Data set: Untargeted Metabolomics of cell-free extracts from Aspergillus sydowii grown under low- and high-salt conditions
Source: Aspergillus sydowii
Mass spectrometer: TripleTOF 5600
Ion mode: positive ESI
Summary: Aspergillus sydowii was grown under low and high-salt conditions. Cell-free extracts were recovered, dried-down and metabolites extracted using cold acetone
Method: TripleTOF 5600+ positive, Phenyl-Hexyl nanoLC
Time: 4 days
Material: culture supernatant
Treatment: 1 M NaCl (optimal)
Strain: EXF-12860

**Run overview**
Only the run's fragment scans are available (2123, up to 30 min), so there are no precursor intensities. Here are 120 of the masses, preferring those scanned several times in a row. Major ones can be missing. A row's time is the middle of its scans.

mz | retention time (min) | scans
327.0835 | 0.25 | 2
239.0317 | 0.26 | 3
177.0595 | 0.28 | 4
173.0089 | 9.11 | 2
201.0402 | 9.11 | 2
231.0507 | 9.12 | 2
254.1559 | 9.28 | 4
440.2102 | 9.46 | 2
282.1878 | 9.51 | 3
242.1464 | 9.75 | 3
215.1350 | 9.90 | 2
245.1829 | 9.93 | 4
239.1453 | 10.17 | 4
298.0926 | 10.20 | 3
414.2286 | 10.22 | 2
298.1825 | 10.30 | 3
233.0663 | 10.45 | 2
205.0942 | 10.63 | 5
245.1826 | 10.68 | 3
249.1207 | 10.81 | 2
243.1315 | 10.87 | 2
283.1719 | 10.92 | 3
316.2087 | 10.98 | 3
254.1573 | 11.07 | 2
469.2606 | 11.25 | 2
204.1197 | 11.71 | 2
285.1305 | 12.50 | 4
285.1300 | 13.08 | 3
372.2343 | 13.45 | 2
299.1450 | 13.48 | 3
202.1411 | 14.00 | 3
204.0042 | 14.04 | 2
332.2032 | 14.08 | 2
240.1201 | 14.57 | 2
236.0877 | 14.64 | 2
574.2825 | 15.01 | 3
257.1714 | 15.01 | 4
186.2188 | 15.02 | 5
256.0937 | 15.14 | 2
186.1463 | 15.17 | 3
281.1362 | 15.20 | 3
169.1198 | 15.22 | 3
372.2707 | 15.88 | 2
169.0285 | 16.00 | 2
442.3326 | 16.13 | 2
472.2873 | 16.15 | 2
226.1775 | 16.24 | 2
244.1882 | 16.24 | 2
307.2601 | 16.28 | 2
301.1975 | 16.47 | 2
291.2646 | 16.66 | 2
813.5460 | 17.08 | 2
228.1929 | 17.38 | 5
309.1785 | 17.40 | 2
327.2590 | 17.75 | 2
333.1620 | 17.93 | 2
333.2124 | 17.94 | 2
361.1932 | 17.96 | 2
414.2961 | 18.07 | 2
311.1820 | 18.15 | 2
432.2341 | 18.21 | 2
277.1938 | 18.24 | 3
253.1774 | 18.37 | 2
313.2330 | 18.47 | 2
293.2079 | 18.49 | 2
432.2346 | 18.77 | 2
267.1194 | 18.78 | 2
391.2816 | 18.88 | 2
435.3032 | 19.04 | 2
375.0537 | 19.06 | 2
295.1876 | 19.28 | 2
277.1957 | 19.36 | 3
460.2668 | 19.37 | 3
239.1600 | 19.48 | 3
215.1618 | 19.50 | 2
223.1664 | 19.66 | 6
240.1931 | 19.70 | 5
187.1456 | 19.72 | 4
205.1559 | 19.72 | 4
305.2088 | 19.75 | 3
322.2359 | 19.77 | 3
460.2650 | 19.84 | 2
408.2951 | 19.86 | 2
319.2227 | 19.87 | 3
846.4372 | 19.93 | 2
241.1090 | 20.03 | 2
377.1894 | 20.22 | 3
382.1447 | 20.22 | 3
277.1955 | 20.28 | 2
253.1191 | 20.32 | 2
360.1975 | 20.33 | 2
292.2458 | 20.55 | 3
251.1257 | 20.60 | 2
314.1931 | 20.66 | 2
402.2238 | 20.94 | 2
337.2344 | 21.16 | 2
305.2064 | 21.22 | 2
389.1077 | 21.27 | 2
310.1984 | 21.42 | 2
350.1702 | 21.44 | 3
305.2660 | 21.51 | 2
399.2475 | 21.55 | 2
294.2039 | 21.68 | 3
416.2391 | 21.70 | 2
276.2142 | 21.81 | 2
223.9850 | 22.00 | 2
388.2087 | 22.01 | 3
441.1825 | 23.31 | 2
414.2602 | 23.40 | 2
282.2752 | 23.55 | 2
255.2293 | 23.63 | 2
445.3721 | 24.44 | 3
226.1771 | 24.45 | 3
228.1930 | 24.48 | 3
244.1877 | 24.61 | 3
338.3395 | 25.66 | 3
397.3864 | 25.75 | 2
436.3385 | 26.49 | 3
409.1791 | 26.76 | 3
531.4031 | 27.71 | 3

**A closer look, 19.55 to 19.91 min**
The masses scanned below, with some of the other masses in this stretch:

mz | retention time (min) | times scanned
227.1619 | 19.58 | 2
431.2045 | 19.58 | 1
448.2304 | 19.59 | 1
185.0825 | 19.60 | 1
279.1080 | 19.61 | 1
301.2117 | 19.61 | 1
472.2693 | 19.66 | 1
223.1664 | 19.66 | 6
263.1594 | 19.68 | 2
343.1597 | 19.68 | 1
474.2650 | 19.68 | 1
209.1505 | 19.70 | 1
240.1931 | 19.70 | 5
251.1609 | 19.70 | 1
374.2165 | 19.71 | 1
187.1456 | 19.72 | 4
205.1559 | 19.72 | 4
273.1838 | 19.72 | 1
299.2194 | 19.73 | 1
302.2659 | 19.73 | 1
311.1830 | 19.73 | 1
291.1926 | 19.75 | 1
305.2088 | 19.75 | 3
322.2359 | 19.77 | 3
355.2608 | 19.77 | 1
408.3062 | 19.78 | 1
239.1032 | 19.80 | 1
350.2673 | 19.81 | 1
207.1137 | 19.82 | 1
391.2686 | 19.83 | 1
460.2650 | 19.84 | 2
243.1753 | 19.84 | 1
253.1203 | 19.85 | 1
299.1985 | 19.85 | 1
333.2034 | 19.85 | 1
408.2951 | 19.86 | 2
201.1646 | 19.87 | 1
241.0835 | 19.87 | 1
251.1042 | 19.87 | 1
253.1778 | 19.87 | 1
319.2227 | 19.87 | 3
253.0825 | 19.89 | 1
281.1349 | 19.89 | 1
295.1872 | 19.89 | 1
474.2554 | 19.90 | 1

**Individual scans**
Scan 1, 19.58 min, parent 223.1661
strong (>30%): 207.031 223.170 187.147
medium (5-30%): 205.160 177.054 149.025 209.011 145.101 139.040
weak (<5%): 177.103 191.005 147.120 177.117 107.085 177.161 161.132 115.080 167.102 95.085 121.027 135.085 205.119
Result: C14H23O2+; most likely C14H22O2 as [M+H]+. No structure assigned.

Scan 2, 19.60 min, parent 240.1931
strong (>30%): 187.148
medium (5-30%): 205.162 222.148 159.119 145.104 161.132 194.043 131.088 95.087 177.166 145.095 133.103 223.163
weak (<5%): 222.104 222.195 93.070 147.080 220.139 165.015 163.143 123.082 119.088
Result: Comes out with scan 1, and the two masses fit one molecule, C14H22O2, as [M+H]+ there and [M+NH4]+ here. The ion is then C14H26NO2+.
Fragment ions: m/z 187.148 C14H19+ loss of 2 H2O + NH3 | m/z 177.166 C13H21+ loss of CH5NO2 | m/z 161.132 C12H17+ | m/z 159.119 C12H15+ | m/z 131.088 C10H11+ | m/z 95.087 C7H11+ | m/z 93.070 C7H9+

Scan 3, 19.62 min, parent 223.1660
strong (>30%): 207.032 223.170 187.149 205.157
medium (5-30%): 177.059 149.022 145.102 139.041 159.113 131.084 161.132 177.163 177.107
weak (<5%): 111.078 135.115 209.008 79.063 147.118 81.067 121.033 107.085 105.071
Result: C14H23O2+; most likely C14H22O2 as [M+H]+. No structure assigned.

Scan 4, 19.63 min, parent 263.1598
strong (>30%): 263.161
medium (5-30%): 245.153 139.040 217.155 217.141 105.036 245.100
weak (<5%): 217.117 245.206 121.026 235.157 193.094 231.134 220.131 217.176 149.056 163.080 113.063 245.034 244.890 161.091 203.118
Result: Neutral losses: CH4O to 231.134, CH2O2 to 217.155, C2H6O to 217.117. No confident formula. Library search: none.

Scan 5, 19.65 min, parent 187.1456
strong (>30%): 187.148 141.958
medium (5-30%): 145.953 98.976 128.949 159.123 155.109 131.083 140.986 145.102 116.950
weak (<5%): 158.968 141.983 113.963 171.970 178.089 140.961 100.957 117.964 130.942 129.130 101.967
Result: The ion is C14H19+. May be an in-source fragment. Much of the strong signal is not assigned to this ion.

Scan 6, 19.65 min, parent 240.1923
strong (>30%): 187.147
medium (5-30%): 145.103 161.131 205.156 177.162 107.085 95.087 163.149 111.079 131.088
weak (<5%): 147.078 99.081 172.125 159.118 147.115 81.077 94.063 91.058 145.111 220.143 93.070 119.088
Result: Appears at about the same time as scan 1, and the two masses fit one molecule, C14H22O2, as [M+H]+ there and [M+NH4]+ here. The ion is then C14H26NO2+.
Fragment ions: m/z 187.147 C14H19+ loss of 2 H2O + NH3 | m/z 163.149 C12H19+ loss of C2H7NO2 | m/z 161.131 C12H17+ | m/z 111.079 C7H11O+ | m/z 107.085 C8H11+ | m/z 99.081 C6H11O+ | m/z 95.087 C7H11+
Chance of each structure for C14H22O2 [M+NH4]+: Rishitin, C=C(C)C1CCC2=C(C1)C(C)C(O)C(O)C2: 18% | other: 82%

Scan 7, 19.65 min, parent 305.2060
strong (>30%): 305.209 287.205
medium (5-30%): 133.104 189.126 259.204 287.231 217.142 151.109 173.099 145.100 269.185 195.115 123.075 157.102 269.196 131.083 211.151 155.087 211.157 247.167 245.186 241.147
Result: Neutral losses: 2 H2O to 269.185, C2H4O2 to 245.186. No confident formula. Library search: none.

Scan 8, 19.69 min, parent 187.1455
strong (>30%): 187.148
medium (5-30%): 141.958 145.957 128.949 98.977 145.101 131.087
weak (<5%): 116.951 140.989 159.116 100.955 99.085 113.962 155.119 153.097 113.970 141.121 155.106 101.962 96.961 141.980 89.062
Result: Ion formula probably C14H19+. This ion alone may not settle the call.

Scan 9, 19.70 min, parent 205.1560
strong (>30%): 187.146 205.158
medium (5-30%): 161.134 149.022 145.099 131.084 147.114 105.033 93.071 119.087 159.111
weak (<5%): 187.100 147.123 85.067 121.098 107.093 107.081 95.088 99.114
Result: Comes out with scan 1, and together they fit one molecule, C14H22O2, as [M+H]+ there and [M+H-H2O]+ here. That would make the ion C14H21O+.
Fragment ions: m/z 205.158 C14H21O+ precursor | m/z 187.146 C14H19+ loss of H2O | m/z 161.134 C12H17+ loss of C2H4O | m/z 119.087 C9H11+ loss of C5H10O | m/z 105.033 C7H5O+ | m/z 93.071 C7H9+

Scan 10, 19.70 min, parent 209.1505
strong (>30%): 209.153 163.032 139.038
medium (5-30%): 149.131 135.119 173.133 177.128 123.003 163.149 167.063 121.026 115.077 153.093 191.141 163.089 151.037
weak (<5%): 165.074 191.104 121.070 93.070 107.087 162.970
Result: Ion formula probably C13H21O2+.

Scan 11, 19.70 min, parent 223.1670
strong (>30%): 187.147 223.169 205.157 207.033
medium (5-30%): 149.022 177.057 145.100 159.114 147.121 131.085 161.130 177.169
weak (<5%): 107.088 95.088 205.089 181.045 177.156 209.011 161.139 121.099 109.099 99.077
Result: C14H23O2+; most likely C14H22O2 as [M+H]+. No structure assigned. (p = 0.84).
Fragment ions: m/z 223.169 C14H23O2+ precursor | m/z 205.157 C14H21O+ loss of H2O | m/z 187.147 C14H19+ loss of 2 H2O | m/z 145.100 C11H13+

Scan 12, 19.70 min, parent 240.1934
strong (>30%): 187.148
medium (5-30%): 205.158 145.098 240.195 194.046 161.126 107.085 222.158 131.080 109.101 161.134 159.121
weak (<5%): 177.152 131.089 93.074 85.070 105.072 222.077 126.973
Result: Elutes with scan 1, and together they fit one molecule, C14H22O2, as [M+H]+ there and [M+NH4]+ here. That would make the ion C14H26NO2+.
Fragment ions: m/z 240.195 C14H26NO2+ precursor | m/z 205.158 C14H21O+ loss of H2O + NH3 | m/z 187.148 C14H19+ loss of 2 H2O + NH3 | m/z 161.134 C12H17+ | m/z 109.101 C8H13+ | m/z 107.085 C8H11+

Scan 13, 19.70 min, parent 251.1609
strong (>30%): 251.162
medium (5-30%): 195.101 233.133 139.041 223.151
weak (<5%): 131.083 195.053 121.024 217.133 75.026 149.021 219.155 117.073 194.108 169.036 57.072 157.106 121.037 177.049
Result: Neutral losses: C4H8 to 195.101. Small ions: 57.072 C4H9+. No confident formula. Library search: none.

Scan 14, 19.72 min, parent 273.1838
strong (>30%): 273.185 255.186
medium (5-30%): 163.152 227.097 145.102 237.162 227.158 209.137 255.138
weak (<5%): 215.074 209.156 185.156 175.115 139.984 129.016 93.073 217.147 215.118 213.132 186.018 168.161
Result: Ion formula probably C18H25O2+. This ion alone may not settle the call.

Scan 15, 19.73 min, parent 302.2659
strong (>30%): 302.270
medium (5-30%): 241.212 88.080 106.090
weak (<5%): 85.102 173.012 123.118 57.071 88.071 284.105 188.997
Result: Ion formula probably C17H36NO3+. A better scan would help confirm this.

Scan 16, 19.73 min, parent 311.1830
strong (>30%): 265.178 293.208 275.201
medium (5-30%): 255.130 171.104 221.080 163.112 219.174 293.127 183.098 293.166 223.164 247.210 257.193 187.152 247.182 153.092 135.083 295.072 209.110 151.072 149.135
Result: Ion formula probably C17H27O5+. The call may need more than this one scan.

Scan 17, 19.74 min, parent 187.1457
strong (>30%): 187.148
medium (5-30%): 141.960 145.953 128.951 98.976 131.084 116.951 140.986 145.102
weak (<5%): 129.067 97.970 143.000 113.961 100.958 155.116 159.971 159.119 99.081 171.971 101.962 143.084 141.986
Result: Ion formula probably C14H19+. This ion alone may not settle the call.

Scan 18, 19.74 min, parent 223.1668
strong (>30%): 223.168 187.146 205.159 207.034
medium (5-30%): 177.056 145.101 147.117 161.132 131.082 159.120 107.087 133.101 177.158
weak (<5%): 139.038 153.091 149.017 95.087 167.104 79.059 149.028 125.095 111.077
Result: C14H23O2+; most likely C14H22O2 as [M+H]+. No structure assigned. (p = 0.84).
Fragment ions: m/z 223.168 C14H23O2+ precursor | m/z 205.159 C14H21O+ loss of H2O | m/z 187.146 C14H19+ loss of 2 H2O | m/z 161.132 C12H17+ loss of C2H6O2 | m/z 153.091 C9H13O2+ loss of C5H10 | m/z 147.117 C11H15+ loss of C3H8O2 | m/z 145.101 C11H13+ | m/z 133.101 C10H13+ loss of C4H10O2 | m/z 107.087 C8H11+ | m/z 95.087 C7H11+

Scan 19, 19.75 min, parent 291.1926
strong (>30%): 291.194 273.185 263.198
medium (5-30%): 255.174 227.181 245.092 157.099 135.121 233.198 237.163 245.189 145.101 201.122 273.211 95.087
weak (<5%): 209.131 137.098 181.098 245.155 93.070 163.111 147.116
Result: Ion formula probably C18H27O3+. (p = 0.86).
Fragment ions: m/z 291.194 C18H27O3+ precursor | m/z 273.185 C18H25O2+ loss of H2O | m/z 263.198 C17H27O2+ loss of CO | m/z 255.174 C18H23O+ loss of 2 H2O | m/z 245.189 C17H25O+ loss of CH2O2 | m/z 245.155 C16H21O2+ loss of C2H6O | m/z 237.163 C18H21+ loss of 3 H2O | m/z 227.181 C17H23+ loss of CH2O2 + H2O | m/z 209.131 C16H17+ | m/z 163.111 C11H15O+ | m/z 147.116 C11H15+ | m/z 145.101 C11H13+ | m/z 137.098 C9H13O+ | m/z 95.087 C7H11+ | m/z 93.070 C7H9+

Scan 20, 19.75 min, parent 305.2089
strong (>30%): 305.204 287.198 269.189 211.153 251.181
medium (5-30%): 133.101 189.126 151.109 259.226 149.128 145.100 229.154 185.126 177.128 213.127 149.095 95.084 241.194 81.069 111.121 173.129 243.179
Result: Neutral losses: H2O to 287.198, 2 H2O to 269.189, CH2O2 + H2O to 241.194. No confident formula. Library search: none.

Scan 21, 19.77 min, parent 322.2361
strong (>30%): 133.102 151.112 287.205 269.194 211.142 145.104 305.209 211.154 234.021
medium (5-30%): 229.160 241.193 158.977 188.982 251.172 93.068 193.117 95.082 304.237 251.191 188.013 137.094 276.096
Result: Ion formula probably C19H32NO3+. Much of the strong signal is not assigned to this ion.

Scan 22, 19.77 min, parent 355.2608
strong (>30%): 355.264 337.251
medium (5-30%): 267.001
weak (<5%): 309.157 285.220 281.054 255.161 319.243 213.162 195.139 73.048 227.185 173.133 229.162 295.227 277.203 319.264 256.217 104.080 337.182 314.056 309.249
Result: Ion formula probably C24H35O2+. (p = 0.52).
Fragment ions: m/z 355.264 C24H35O2+ precursor | m/z 337.251 C24H33O+ loss of H2O | m/z 319.243 C24H31+ loss of 2 H2O | m/z 285.220 C20H29O+ loss of C4H6O | m/z 213.162 C16H21+ | m/z 195.139 C12H19O2+ | m/z 173.133 C13H17+

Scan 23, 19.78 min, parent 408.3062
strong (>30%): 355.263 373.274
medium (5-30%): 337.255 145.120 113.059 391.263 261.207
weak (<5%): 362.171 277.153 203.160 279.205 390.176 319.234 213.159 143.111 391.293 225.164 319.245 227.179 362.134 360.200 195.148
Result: C24H42NO4+; most likely C24H38O4 as [M+NH4]+. No structure assigned. (p = 0.79). Class: Steroids and steroid derivatives. A better scan would help confirm this.
Fragment ions: m/z 373.274 C24H37O3+ loss of H2O + NH3 | m/z 355.263 C24H35O2+ loss of 2 H2O + NH3 | m/z 337.255 C24H33O+ | m/z 261.207 C14H29O4+ | m/z 113.059 C6H9O2+
Chance of each structure for C24H38O4 [M+NH4]+: 12alpha-hydroxy-3-oxo-5beta-cholan-24-oate, CC(CCC(=O)O)C1CCC2C3CCC4CC(=O)CCC4(C)C3CC(O)C12C: 23% | 7alpha-hydroxy-3-oxo-5beta-cholan-24-oate, CC(CCC(=O)O)C1CCC2C3C(O)CC4CC(=O)CCC4(C)C3CCC12C: 17% | CC(CCC(=O)O)C1CCC2C3CC(=O)C4CC(O)CCC4(C)C3CCC12C: 3% | other: 57%

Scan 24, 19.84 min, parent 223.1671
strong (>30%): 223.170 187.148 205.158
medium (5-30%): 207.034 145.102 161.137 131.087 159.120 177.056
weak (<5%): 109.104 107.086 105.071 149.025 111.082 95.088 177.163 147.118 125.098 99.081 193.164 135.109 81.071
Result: C14H23O2+; most likely C14H22O2 as [M+H]+. No structure assigned. (p = 0.83).
Fragment ions: m/z 223.170 C14H23O2+ precursor | m/z 205.158 C14H21O+ loss of H2O | m/z 187.148 C14H19+ loss of 2 H2O | m/z 145.102 C11H13+ | m/z 111.082 C7H11O+ | m/z 107.086 C8H11+ | m/z 105.071 C8H9+

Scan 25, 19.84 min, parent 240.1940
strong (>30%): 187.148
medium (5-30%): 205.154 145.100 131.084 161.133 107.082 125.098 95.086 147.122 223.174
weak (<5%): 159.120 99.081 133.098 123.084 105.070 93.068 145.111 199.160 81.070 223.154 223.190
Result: This mass peaks at the same time as that of scan 1, and together they fit one molecule, C14H22O2, as [M+H]+ there and [M+NH4]+ here. That would make the ion C14H26NO2+.
Fragment ions: m/z 187.148 C14H19+ loss of 2 H2O + NH3 | m/z 161.133 C12H17+ | m/z 145.100 C11H13+ | m/z 131.084 C10H11+ | m/z 95.086 C7H11+

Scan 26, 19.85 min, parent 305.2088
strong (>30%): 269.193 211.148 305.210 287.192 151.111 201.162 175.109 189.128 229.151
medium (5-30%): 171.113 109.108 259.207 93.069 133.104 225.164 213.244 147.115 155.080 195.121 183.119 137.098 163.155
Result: Ion formula probably C19H29O3+. (p = 0.68).
Fragment ions: m/z 305.210 C19H29O3+ precursor | m/z 269.193 C19H25O+ loss of 2 H2O | m/z 259.207 C18H27O+ loss of CH2O2 | m/z 225.164 C17H21+ | m/z 211.148 C16H19+ | m/z 201.162 C15H21+ | m/z 189.128 C13H17O+ | m/z 151.111 C10H15O+ | m/z 147.115 C11H15+ | m/z 93.069 C7H9+
Chance of each structure for C19H28O3 [M+H]+: 11-Ketoandrosterone, CC12CC(=O)C3C(CCC4CC(O)CCC43C)C1CCC2=O: 25% | 4,5-Epoxy-17beta-hydroxy-5-androstan-3-one, CC12CCC3C(CCC45OC4C(=O)CCC35C)C1CCC2O: 9% | CC12CCC3C(CC(=O)C4CC(O)CCC43C)C1CC(=O)C2: 4% | other: 62%

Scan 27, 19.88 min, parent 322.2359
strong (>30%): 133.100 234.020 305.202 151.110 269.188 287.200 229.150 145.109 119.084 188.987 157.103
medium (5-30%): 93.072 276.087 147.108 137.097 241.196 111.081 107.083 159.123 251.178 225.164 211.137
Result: Ion formula probably C19H32NO3+.

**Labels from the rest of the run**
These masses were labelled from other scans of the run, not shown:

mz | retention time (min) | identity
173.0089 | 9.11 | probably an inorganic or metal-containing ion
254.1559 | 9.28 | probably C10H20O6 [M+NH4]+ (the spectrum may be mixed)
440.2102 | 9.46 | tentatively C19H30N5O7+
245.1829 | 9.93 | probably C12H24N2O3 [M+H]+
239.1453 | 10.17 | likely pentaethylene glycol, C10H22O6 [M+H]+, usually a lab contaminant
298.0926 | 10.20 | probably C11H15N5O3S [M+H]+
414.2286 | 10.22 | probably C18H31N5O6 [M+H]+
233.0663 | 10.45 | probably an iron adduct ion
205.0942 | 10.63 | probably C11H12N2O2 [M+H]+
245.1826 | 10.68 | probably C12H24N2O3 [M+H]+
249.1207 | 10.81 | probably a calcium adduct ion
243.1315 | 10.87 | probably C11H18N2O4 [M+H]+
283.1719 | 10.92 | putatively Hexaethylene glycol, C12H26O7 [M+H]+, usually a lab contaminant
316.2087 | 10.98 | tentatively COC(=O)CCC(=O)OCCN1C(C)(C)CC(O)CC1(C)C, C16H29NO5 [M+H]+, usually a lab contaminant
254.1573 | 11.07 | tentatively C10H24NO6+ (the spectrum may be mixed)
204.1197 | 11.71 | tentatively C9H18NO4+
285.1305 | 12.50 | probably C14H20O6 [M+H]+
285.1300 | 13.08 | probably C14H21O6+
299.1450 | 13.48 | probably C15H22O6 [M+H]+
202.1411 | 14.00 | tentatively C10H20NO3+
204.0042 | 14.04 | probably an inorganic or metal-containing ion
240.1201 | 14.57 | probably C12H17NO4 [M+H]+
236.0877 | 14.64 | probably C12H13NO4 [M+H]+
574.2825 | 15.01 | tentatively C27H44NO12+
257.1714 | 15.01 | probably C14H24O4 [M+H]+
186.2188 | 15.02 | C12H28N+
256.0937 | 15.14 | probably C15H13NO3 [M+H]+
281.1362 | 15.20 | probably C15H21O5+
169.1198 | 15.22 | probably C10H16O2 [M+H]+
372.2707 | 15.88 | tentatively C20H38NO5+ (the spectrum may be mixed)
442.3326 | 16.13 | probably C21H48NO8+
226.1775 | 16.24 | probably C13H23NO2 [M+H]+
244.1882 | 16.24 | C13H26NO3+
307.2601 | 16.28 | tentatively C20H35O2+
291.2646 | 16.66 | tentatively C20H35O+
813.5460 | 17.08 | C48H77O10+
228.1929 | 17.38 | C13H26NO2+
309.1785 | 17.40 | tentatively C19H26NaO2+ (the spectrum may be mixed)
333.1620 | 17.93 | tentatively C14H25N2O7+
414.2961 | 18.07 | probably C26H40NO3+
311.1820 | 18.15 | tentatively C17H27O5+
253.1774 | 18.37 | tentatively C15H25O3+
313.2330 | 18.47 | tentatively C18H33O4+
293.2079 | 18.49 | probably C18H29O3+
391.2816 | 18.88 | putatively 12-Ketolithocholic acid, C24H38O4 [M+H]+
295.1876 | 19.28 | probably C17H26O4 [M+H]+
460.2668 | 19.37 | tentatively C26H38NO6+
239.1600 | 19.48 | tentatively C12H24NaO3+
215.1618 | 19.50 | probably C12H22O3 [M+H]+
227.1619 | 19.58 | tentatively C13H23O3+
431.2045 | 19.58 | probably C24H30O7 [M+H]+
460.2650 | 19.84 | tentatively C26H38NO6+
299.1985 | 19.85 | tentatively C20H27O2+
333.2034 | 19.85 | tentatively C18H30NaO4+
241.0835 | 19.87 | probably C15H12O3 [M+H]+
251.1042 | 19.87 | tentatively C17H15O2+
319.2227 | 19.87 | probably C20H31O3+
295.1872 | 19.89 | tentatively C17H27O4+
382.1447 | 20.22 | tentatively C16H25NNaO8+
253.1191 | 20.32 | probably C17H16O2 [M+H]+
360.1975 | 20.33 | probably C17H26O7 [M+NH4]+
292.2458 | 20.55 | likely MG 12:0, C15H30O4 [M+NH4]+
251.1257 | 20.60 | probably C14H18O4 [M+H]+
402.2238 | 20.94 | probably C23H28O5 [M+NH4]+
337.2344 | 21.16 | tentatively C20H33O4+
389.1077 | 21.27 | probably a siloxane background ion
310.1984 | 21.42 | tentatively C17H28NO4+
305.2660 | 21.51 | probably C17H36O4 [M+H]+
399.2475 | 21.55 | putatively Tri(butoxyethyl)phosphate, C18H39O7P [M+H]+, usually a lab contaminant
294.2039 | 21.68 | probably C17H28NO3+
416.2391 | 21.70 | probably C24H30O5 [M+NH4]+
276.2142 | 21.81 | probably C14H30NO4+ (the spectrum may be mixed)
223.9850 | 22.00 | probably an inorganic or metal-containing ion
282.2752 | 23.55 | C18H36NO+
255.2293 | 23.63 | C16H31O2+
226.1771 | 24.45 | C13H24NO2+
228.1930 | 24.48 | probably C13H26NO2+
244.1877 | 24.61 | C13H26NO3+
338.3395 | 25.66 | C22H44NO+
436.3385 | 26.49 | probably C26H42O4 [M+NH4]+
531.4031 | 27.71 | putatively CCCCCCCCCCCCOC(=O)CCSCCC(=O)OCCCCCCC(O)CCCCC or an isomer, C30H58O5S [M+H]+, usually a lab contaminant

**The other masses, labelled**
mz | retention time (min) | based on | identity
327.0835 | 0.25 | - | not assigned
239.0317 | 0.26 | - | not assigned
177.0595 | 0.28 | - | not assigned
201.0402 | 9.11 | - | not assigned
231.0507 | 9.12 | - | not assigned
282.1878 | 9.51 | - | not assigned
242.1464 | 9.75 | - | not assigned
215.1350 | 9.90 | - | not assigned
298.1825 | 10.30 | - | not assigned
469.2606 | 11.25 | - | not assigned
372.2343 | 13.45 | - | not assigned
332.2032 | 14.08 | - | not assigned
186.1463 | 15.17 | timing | probably [M+NH4]+ of the molecule that gives 169.1198 (C10H16O2)
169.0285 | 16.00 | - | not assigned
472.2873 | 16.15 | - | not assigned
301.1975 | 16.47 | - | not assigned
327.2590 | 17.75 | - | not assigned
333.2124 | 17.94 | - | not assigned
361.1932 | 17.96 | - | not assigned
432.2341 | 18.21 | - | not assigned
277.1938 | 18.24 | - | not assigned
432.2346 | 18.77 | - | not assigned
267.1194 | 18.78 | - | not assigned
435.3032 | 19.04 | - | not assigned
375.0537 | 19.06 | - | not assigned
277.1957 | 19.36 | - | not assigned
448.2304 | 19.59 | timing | probably [M+NH4]+ of the molecule that gives 431.2045 (C24H30O7)
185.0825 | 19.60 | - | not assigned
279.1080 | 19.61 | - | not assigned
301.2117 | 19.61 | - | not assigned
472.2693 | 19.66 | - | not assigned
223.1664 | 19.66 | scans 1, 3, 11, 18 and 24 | probably C14H22O2 [M+H]+
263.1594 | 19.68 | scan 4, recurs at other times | not assigned (perhaps background, or a peak's tail)
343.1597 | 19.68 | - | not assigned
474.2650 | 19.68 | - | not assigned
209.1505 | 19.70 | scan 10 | tentatively C13H21O2+
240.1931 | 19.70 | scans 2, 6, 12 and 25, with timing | probably [M+NH4]+ of the molecule that gives 223.1664 (C14H22O2)
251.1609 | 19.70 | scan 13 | not assigned
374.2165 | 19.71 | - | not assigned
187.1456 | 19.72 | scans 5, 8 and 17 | probably C14H19+ (the spectrum may be mixed)
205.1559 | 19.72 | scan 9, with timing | probably [M+H-H2O]+ of the molecule that gives 223.1664 (C14H22O2)
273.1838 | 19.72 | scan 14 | tentatively C18H25O2+
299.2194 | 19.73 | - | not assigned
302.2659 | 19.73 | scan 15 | tentatively C17H36NO3+
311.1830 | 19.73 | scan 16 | tentatively C17H27O5+
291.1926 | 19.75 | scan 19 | tentatively C18H27O3+
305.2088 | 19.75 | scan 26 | tentatively C19H29O3+
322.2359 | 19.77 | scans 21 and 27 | tentatively C19H32NO3+ (the spectrum may be mixed)
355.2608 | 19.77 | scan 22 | tentatively C24H35O2+
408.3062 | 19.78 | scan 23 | probably C24H38O4 [M+NH4]+
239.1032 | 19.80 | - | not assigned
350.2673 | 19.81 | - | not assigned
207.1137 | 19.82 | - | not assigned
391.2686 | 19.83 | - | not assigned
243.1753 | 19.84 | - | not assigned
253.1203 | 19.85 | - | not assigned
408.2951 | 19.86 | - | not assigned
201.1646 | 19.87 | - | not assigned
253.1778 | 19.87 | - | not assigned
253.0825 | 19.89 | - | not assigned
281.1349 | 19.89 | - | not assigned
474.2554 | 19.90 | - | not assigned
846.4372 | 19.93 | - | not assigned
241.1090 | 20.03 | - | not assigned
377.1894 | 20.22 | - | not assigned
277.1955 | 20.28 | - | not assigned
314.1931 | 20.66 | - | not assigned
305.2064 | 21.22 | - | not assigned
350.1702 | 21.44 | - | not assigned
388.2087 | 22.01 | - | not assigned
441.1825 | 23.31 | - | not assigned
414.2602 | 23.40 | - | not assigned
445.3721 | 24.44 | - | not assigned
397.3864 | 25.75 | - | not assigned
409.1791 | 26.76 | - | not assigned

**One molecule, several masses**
- At 15.22 min, 2 masses probably come from one molecule, C10H16O2: 169.1198 [M+H]+ and 186.1463 [M+NH4]+.
- At 19.58 min, 2 masses probably come from one molecule, C24H30O7: 431.2045 [M+H]+ and 448.2304 [M+NH4]+.
- At 19.66 min, 3 masses probably come from one molecule, C14H22O2: 223.1664 [M+H]+, 240.1931 [M+NH4]+ and 205.1559 [M+H-H2O]+.